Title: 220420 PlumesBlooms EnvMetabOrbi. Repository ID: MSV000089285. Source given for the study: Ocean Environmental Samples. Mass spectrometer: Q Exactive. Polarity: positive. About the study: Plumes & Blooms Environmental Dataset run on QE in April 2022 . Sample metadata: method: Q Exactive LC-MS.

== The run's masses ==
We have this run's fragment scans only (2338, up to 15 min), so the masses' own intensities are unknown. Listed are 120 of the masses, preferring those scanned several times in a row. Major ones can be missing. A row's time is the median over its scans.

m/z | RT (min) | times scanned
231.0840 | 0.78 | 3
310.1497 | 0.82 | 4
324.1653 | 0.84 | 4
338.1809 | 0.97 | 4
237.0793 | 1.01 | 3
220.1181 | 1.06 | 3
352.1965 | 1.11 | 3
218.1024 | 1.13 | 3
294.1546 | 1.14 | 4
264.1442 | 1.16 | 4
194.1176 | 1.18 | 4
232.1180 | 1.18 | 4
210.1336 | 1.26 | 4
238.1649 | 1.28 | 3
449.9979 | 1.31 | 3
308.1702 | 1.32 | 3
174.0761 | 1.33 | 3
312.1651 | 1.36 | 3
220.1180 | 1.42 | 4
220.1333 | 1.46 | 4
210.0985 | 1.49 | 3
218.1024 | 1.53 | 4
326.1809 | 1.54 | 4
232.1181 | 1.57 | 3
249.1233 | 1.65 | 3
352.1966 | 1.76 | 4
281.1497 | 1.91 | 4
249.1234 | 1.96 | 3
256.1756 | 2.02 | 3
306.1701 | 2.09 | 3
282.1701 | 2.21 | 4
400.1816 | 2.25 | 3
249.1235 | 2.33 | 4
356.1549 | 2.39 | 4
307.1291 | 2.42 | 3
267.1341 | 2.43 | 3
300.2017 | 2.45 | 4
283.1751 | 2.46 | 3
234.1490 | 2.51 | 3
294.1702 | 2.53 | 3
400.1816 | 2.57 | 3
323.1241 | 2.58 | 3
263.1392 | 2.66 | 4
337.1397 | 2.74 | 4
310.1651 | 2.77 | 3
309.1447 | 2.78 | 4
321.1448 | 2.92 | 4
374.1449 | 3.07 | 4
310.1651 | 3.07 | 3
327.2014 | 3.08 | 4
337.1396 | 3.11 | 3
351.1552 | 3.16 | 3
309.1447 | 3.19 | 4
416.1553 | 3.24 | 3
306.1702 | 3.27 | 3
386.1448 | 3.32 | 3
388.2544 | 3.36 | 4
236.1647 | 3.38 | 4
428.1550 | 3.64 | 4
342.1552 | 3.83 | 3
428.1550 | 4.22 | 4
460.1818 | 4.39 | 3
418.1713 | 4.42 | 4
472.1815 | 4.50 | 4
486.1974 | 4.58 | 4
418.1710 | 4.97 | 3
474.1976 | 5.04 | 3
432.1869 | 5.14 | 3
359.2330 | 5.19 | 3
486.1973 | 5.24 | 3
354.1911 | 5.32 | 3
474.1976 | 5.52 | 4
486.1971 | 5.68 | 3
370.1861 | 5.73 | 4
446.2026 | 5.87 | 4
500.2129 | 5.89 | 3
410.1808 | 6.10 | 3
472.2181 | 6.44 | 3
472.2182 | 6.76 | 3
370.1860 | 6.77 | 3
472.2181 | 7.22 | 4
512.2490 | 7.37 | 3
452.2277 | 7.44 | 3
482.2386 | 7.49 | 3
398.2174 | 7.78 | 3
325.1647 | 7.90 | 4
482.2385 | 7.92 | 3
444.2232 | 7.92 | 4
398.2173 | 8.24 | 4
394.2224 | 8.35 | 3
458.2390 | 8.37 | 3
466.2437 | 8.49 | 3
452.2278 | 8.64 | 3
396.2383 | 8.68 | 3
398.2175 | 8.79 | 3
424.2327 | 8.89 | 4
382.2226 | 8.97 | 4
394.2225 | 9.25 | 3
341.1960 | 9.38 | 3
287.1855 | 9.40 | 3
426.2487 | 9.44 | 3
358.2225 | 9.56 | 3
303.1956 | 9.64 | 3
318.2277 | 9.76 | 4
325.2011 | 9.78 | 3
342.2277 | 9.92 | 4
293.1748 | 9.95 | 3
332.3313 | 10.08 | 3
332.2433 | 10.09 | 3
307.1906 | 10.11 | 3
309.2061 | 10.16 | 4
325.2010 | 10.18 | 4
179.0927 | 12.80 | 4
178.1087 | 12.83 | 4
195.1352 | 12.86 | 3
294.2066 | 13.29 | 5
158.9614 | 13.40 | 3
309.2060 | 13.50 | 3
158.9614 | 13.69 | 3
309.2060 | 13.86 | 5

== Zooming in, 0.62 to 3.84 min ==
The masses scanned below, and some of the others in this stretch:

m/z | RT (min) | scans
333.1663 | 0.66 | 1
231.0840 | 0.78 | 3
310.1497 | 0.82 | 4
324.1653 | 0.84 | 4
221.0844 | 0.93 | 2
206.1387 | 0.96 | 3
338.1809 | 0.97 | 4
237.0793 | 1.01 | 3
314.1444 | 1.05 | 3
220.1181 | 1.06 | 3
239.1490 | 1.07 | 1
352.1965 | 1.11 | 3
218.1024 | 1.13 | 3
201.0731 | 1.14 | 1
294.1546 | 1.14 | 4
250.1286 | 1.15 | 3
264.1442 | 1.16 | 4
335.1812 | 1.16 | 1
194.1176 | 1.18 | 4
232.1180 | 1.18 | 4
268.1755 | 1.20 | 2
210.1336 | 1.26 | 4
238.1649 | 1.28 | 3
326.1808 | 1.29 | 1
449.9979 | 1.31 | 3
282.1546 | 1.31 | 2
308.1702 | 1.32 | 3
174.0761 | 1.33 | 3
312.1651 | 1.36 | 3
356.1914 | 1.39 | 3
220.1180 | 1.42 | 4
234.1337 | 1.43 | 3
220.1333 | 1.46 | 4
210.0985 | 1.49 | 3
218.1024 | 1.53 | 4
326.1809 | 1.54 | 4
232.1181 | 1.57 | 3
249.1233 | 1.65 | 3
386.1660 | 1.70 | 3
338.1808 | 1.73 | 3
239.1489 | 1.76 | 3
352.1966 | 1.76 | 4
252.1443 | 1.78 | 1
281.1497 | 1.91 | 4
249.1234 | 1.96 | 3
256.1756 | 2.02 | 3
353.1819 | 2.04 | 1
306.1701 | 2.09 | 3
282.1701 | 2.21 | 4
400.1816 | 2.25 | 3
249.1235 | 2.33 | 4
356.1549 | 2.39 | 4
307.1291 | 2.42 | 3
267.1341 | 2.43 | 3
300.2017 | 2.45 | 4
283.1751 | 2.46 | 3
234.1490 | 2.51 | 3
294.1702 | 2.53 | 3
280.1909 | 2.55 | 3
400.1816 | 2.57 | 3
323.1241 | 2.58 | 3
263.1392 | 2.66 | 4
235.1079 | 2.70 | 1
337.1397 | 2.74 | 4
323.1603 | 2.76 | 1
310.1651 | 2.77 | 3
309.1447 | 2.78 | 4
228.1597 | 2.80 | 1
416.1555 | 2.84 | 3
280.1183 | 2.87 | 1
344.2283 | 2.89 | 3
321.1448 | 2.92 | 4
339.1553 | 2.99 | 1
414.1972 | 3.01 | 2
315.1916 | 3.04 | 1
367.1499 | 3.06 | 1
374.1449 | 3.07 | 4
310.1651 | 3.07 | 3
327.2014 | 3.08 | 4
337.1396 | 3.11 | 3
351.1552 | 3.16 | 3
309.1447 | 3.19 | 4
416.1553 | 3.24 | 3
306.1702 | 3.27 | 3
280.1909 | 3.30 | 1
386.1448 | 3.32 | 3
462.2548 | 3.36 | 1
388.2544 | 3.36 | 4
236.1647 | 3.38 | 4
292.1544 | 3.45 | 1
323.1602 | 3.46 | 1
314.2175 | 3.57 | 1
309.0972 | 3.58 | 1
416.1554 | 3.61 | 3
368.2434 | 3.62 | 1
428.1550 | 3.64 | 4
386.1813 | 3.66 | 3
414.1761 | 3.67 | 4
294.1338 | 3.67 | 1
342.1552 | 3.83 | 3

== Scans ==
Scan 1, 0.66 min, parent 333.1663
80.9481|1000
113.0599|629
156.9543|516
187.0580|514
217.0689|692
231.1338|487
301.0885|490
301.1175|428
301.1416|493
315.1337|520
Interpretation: Losses from the precursor: CH4O to 301.1416. Fragments with one fitting formula: 113.0599 C6H9O2+.

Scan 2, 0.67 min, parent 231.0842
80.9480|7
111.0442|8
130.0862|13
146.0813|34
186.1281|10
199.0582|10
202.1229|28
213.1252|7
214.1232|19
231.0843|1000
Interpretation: Best ion formula, uncertain: C8H16NaO6+. This scan alone may not settle the call.

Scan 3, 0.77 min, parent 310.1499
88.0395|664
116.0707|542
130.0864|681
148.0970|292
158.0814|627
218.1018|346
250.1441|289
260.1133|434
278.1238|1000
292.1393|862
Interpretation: Ion C12H24NO8+, likely [M+H]+ of C12H23NO8; structure open. This scan alone may not settle the call. Confidence 0.79.
Peaks:
292.1393 C12H22NO7+
278.1238 C11H20NO7+
260.1133 C11H18NO6+
218.1018 C9H16NO5+
158.0814 C7H12NO3+
148.0970 C6H14NO3+
130.0864 C6H12NO2+
116.0707 C5H10NO2+
88.0395 C3H6NO2+

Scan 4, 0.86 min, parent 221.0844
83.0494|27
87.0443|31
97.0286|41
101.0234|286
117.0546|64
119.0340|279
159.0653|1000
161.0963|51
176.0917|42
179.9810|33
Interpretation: Best ion formula, uncertain: C9H17O4S+. Confidence 0.67.
Ranked candidates for C9H17O4S [M]+:
COC(=O)CC(=O)OCCC[S+](C)C (in silico) 10%
C[S+](C)CCCOC(=O)CCC(=O)O (in silico) 3%
none of these 87%
Peaks:
159.0653 C7H11O4+
119.0340 C4H7O4+
117.0546 C5H9O3+
101.0234 C4H5O3+
97.0286 C5H5O2+

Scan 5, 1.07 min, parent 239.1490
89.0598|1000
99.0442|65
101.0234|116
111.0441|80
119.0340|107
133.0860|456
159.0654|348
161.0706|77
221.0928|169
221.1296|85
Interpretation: Candidate ion formulas, none certain: C10H23O6+, score 0.64. The first would be C10H22O6 as [M+H]+. Under C10H23O6+: assigned ions: 159.0654 C7H11O4+, 133.0860 C6H13O3+, 119.0340 C4H7O4+, 111.0441 C6H7O2+, 101.0234 C4H5O3+, 99.0442 C5H7O2+, 89.0598 C4H9O2+.

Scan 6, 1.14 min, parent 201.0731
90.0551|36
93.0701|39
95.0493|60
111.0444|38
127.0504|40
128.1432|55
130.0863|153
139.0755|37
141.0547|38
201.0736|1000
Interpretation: Ion C7H14NaO5+, likely [M+Na]+ of C7H14O5; structure open.

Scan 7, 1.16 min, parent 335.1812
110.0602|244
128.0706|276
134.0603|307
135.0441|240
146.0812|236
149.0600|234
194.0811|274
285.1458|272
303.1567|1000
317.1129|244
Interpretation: Best ion formula, uncertain: C14H27N2O7+. This ion alone may not settle the call. Confidence 0.73.
Peaks:
285.1458 C13H21N2O5+
149.0600 C9H9O2+
146.0812 C6H12NO3+
135.0441 C8H7O2+
134.0603 C8H8NO+
128.0706 C6H10NO2+
110.0602 C6H8NO+

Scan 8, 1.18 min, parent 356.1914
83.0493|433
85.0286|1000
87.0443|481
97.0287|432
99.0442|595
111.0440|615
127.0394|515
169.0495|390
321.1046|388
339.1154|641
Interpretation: Ion C14H30NO9+, likely [M+NH4]+ of C14H26O9; structure open. Confidence 0.88.
Peaks:
169.0495 C8H9O4+
127.0394 C6H7O3+
111.0440 C6H7O2+
99.0442 C5H7O2+
97.0287 C5H5O2+
87.0443 C4H7O2+
85.0286 C4H5O2+
83.0493 C5H7O+

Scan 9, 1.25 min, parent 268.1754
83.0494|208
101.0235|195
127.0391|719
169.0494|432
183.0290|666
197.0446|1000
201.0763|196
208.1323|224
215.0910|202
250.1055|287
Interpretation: Best ion formula, uncertain: C11H26NO6+. The call may need more than this one scan.

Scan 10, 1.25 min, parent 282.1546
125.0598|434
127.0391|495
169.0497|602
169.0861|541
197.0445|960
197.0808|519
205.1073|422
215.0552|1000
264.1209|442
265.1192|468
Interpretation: Best ion formula, uncertain: C11H24NO7+. This scan alone may not settle the call. Confidence 0.75.
Peaks:
205.1073 C9H17O5+
197.0808 C10H13O4+
169.0861 C9H13O3+
169.0497 C8H9O4+
127.0391 C6H7O3+
125.0598 C7H9O2+

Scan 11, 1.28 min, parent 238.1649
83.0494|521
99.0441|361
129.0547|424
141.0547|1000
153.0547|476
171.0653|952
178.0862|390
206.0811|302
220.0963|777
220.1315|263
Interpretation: Best ion formula, uncertain: C10H24NO5+. This ion alone may not settle the call.

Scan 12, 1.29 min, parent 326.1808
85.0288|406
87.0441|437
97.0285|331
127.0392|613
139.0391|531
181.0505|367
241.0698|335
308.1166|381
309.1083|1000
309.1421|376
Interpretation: Best ion formula, uncertain: C13H28NO8+. The call may need more than this one scan. Confidence 0.66.
Ranked candidates for C13H27NO8 [M+H]+:
NC(=O)OCCOCCOCCOCCOCCOCCO 41%
none of these 59%
Peaks:
139.0391 C7H7O3+
127.0392 C6H7O3+
97.0285 C5H5O2+
87.0441 C4H7O2+
85.0288 C4H5O2+

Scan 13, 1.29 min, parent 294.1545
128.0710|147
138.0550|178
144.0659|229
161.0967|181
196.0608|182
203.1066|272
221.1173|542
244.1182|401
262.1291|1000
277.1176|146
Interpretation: Ion C12H24NO7+, likely [M+H]+ of C12H23NO7; structure open. Confidence 0.87.
Peaks:
262.1291 C11H20NO6+
244.1182 C11H18NO5+
196.0608 C9H10NO4+
161.0967 C11H13O+
144.0659 C6H10NO3+
138.0550 C7H8NO2+
128.0710 C6H10NO2+

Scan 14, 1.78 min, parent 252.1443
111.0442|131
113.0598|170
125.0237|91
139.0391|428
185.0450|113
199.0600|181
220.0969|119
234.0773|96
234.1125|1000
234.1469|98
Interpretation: Composition C10H22NO6+; not identified further. This ion alone may not settle the call.

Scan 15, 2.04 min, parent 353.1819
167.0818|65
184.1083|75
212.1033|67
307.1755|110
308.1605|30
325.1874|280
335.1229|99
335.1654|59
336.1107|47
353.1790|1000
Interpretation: Losses from the precursor: CO to 325.1874, CH3NO to 308.1605. Fragments with one fitting formula: 167.0818 C8H11N2O2+.

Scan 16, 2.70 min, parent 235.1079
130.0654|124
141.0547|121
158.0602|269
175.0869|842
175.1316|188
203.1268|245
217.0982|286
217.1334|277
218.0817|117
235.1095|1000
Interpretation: Composition C12H15N2O3+; not identified further. Confidence 1.00.
Peaks:
235.1095 C12H15N2O3+ (precursor)
218.0817 C12H12NO3+
217.0982 C12H13N2O2+
175.0869 C10H11N2O+
158.0602 C10H8NO+
141.0547 C7H9O3+
130.0654 C9H8N+

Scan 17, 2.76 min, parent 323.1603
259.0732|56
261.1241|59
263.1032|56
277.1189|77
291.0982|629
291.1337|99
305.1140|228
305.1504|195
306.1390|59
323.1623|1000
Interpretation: Best ion formula, uncertain: C16H23N2O5+. The call may need more than this one scan.

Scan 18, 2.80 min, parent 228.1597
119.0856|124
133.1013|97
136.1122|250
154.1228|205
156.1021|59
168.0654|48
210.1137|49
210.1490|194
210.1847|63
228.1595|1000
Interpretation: Ion C12H22NO3+, likely [M+H]+ of C12H21NO3; structure open. Confidence 0.94.
Peaks:
228.1595 C12H22NO3+ (precursor)
210.1490 C12H20NO2+
156.1021 C8H14NO2+
154.1228 C9H16NO+
136.1122 C9H14N+
133.1013 C10H13+
119.0856 C9H11+

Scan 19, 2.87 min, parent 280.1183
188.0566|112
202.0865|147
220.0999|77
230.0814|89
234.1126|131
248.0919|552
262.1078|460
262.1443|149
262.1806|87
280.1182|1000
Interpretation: Composition C14H18NO5+; not identified further. Confidence 1.00.
Peaks:
280.1182 C14H18NO5+ (precursor)
262.1078 C14H16NO4+
248.0919 C13H14NO4+
234.1126 C13H16NO3+
230.0814 C13H12NO3+
202.0865 C12H12NO2+
188.0566 C7H10NO5+

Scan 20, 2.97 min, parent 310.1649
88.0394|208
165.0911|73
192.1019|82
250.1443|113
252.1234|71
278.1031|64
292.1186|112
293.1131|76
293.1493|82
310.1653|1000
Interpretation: Composition C16H24NO5+; not identified further. Confidence 1.00.
Peaks:
310.1653 C16H24NO5+ (precursor)
252.1234 C13H18NO4+
250.1443 C14H20NO3+
192.1019 C11H14NO2+
165.0911 C10H13O2+
88.0394 C3H6NO2+

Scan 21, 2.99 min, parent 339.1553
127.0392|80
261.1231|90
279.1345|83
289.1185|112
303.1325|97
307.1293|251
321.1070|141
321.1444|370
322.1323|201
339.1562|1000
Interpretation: Composition C16H23N2O6+; not identified further. Confidence 0.98.
Peaks:
339.1562 C16H23N2O6+ (precursor)
321.1444 C16H21N2O5+
307.1293 C15H19N2O5+
289.1185 C15H17N2O4+
279.1345 C14H19N2O4+
261.1231 C14H17N2O3+
127.0392 C6H7O3+

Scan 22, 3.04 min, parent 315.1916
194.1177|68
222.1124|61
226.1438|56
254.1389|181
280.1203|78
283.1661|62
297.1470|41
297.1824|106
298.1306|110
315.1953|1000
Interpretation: Losses from the precursor: H2O to 297.1824, CH4O to 283.1661.

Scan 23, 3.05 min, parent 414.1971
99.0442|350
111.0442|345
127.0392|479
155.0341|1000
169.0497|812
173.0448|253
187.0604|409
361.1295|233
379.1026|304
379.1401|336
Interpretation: Ion C16H32NO11+, likely [M+NH4]+ of C16H28O11; structure open. Confidence 0.94. Likely class: Organooxygen compounds.
Peaks:
187.0604 C8H11O5+
173.0448 C7H9O5+
169.0497 C8H9O4+
155.0341 C7H7O4+
127.0392 C6H7O3+
111.0442 C6H7O2+
99.0442 C5H7O2+

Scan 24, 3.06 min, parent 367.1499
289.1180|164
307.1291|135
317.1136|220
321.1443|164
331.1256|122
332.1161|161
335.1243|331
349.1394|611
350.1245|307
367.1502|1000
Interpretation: Composition C17H23N2O7+; not identified further. Confidence 0.97.
Peaks:
367.1502 C17H23N2O7+ (precursor)
350.1245 C17H20NO7+
349.1394 C17H21N2O6+
335.1243 C16H19N2O6+
321.1443 C16H21N2O5+
317.1136 C16H17N2O5+
307.1291 C15H19N2O5+
289.1180 C15H17N2O4+

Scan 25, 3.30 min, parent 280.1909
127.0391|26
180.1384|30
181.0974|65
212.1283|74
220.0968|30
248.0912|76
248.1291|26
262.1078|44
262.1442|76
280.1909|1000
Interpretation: Losses from the precursor: C5H8 to 212.1283. Fragments with one fitting formula: 127.0391 C6H7O3+.

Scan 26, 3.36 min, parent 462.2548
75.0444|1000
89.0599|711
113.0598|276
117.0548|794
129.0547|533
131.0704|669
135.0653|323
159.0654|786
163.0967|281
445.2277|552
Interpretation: Ion C18H40NO12+, likely [M+NH4]+ of C18H36O12; structure open. Confidence 0.96.
Peaks:
445.2277 C18H37O12+
163.0967 C7H15O4+
159.0654 C7H11O4+
135.0653 C5H11O4+
131.0704 C6H11O3+
129.0547 C6H9O3+
117.0548 C5H9O3+
113.0598 C6H9O2+
89.0599 C4H9O2+
75.0444 C3H7O2+

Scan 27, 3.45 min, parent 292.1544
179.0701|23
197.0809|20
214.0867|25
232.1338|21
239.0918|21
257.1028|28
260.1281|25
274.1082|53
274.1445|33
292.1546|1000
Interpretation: Ion C16H22NO4+, likely [M+H]+ of C16H21NO4; structure open. Confidence 0.75.
Peaks:
292.1546 C16H22NO4+ (precursor)
274.1445 C16H20NO3+
260.1281 C15H18NO3+
232.1338 C14H18NO2+
214.0867 C13H12NO2+
197.0809 C10H13O4+
179.0701 C10H11O3+

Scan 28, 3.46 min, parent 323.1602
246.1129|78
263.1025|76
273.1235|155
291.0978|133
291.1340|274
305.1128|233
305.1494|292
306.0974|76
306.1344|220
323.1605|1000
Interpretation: Composition C16H23N2O5+; not identified further. Confidence 0.99.
Peaks:
323.1605 C16H23N2O5+ (precursor)
306.1344 C16H20NO5+
305.1494 C16H21N2O4+
291.1340 C15H19N2O4+
273.1235 C15H17N2O3+
263.1025 C13H15N2O4+
246.1129 C14H16NO3+

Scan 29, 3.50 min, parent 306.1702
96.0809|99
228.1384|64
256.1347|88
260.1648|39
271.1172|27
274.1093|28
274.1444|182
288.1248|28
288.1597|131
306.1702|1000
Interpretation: Ion C17H24NO4+, likely [M+H]+ of C17H23NO4; structure open. Confidence 0.86.
Peaks:
306.1702 C17H24NO4+ (precursor)
288.1597 C17H22NO3+
274.1444 C16H20NO3+
260.1648 C16H22NO2+
228.1384 C15H18NO+
96.0809 C6H10N+

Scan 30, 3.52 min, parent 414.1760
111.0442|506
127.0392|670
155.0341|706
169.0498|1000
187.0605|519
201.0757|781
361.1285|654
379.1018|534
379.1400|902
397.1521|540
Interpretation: Ion C19H28NO9+, likely [M+NH4]+ of C19H24O9; structure open. Confidence 0.99.
Peaks:
379.1400 C19H23O8+
361.1285 C19H21O7+
201.0757 C9H13O5+
187.0605 C8H11O5+
169.0498 C8H9O4+
155.0341 C7H7O4+
127.0392 C6H7O3+
111.0442 C6H7O2+

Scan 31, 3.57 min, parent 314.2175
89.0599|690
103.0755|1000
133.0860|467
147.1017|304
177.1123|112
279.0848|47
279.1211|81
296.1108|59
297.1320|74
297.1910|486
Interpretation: Ion C13H32NO7+, likely [M+NH4]+ of C13H28O7; structure open. Confidence 1.00.
Ranked candidates for C13H28O7 [M+NH4]+:
hexaethylene glycol monomethyl ether, COCCOCCOCCOCCOCCOCCO 46%
none of these 54%
Peaks:
297.1910 C13H29O7+
147.1017 C7H15O3+
133.0860 C6H13O3+
103.0755 C5H11O2+
89.0599 C4H9O2+

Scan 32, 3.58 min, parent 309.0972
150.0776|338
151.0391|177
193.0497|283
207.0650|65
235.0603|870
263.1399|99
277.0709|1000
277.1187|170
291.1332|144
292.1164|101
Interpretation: Ion C15H17O7+, likely [M+H]+ of C15H16O7; structure open. Confidence 0.97.
Peaks:
277.0709 C14H13O6+
235.0603 C12H11O5+
207.0650 C11H11O4+
193.0497 C10H9O4+
151.0391 C8H7O3+

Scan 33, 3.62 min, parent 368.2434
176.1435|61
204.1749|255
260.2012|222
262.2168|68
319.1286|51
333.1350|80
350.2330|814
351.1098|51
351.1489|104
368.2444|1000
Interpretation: Ion C20H34NO5+, likely [M+H]+ of C20H33NO5; structure open. Confidence 0.90.
Peaks:
368.2444 C20H34NO5+ (precursor)
350.2330 C20H32NO4+
262.2168 C17H28NO+
260.2012 C17H26NO+
204.1749 C14H22N+
176.1435 C12H18N+

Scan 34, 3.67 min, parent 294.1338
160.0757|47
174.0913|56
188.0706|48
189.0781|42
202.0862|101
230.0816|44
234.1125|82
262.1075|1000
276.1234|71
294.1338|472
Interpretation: Ion C15H20NO5+, likely [M+H]+ of C15H19NO5; structure open. Confidence 0.91.
Peaks:
294.1338 C15H20NO5+ (precursor)
276.1234 C15H18NO4+
262.1075 C14H16NO4+
234.1125 C13H16NO3+
230.0816 C13H12NO3+
202.0862 C12H12NO2+
188.0706 C11H10NO2+
174.0913 C11H12NO+
160.0757 C10H10NO+

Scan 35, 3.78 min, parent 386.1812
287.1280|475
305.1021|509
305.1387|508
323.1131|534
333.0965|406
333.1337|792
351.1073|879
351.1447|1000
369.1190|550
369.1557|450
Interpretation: Ion C18H28NO8+, likely [M+NH4]+ of C18H24O8; structure open. Confidence 0.98.
Peaks:
369.1557 C18H25O8+
351.1447 C18H23O7+
333.1337 C18H21O6+
323.1131 C16H19O7+
305.1387 C17H21O5+
305.1021 C16H17O6+
287.1280 C17H19O4+

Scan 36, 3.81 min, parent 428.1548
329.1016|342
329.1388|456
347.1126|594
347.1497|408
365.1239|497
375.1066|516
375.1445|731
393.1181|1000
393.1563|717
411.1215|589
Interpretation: Ion C19H26NO10+, likely [M+NH4]+ of C19H22O10; structure open. Confidence 0.97.
Peaks:
393.1181 C19H21O9+
365.1239 C18H21O8+
347.1126 C18H19O7+
329.1016 C18H17O6+

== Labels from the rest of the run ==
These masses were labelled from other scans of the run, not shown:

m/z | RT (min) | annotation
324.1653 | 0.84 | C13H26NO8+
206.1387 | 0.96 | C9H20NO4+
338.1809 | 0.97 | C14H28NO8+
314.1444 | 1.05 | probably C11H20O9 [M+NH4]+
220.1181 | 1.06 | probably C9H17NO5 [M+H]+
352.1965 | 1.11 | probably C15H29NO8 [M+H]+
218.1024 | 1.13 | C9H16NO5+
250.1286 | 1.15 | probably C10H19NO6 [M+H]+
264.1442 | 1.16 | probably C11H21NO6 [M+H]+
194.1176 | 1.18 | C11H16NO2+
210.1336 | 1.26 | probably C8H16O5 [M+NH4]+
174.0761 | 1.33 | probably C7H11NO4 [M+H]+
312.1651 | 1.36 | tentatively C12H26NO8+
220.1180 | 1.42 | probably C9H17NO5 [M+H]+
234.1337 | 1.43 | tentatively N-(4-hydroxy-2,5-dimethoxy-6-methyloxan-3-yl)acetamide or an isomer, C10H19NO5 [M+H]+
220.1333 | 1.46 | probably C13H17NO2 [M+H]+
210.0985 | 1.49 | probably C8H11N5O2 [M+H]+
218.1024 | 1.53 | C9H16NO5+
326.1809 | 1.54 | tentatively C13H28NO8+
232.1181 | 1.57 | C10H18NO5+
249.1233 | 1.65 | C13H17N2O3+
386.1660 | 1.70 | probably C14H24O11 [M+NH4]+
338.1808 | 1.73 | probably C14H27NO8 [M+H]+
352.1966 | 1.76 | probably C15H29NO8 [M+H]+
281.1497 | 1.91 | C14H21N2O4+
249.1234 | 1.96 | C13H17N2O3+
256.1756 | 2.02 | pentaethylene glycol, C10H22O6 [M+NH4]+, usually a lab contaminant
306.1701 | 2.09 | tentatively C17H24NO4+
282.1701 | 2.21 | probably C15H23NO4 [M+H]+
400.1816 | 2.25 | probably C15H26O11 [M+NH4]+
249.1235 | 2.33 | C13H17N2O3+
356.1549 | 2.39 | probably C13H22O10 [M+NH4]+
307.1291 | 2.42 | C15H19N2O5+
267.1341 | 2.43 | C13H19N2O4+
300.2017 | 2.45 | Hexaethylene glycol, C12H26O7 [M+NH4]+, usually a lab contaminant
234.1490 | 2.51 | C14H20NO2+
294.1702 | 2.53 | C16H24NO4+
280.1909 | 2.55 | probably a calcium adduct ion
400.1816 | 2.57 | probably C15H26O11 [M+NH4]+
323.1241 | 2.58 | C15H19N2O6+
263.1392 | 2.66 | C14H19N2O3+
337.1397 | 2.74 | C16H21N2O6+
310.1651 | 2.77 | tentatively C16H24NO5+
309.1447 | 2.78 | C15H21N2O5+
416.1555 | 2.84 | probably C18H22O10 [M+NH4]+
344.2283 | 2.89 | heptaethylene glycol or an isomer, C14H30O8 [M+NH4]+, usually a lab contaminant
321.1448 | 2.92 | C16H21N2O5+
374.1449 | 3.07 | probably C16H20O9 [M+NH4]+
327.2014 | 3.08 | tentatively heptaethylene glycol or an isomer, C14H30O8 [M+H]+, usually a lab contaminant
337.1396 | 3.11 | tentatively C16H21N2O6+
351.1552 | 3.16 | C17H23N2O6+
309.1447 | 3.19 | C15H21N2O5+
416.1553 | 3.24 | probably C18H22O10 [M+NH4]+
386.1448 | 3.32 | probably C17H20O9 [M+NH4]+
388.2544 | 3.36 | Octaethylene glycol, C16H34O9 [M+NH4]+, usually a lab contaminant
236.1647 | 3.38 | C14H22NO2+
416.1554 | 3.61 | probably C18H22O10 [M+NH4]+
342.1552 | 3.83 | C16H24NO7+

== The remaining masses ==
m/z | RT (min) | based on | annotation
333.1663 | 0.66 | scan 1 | unknown
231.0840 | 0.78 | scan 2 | tentatively C8H16NaO6+
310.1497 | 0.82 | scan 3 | probably C12H23NO8 [M+H]+
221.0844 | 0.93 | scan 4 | tentatively C9H17O4S+
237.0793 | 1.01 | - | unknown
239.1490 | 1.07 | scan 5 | unknown
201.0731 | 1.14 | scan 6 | probably C7H14O5 [M+Na]+
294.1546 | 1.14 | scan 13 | probably C12H23NO7 [M+H]+
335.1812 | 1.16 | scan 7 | tentatively C14H27N2O7+
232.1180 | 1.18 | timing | probably [M+H-H2O]+ of the molecule that gives 250.1286 (C10H19NO6)
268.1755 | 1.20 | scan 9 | tentatively C11H26NO6+
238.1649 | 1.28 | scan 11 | tentatively C10H24NO5+
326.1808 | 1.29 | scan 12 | tentatively C13H28NO8+
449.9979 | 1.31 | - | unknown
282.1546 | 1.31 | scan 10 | tentatively C11H24NO7+
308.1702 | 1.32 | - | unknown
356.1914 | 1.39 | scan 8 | probably C14H26O9 [M+NH4]+
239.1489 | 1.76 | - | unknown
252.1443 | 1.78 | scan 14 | probably C10H22NO6+
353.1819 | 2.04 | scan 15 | unknown
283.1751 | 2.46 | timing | probably [M+H]+ of the molecule that gives 300.2017 (Hexaethylene glycol), usually a lab contaminant
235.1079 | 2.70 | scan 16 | C12H15N2O3+
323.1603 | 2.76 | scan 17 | tentatively C16H23N2O5+
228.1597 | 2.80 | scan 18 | probably C12H21NO3 [M+H]+
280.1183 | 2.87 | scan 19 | C14H18NO5+
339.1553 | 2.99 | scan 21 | C16H23N2O6+
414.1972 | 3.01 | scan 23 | probably C16H28O11 [M+NH4]+
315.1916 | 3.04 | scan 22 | unknown
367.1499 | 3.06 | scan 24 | C17H23N2O7+
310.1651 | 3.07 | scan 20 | C16H24NO5+
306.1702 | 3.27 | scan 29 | probably C17H23NO4 [M+H]+
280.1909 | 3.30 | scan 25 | unknown
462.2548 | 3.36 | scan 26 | probably C18H36O12 [M+NH4]+
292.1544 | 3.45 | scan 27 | probably C16H21NO4 [M+H]+
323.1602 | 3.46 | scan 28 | C16H23N2O5+
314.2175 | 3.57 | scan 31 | probably C13H28O7 [M+NH4]+
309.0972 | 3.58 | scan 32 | probably C15H16O7 [M+H]+
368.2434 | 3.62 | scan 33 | probably C20H33NO5 [M+H]+
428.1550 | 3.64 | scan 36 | probably C19H22O10 [M+NH4]+
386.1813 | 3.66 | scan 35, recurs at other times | probably C18H24O8 [M+NH4]+ (perhaps background, or a peak's tail)
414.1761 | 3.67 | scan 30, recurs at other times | probably C19H24O9 [M+NH4]+ (perhaps background, or a peak's tail)
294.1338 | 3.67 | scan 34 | probably C15H19NO5 [M+H]+

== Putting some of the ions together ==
- At 1.15 min, 2 masses probably come from one molecule, C10H19NO6: 250.1286 [M+H]+ and 232.1180 [M+H-H2O]+.
- At 2.45 min, 2 masses probably come from one molecule, Hexaethylene glycol (C12H26O7), usually a lab contaminant: 300.2017 [M+NH4]+ and 283.1751 [M+H]+.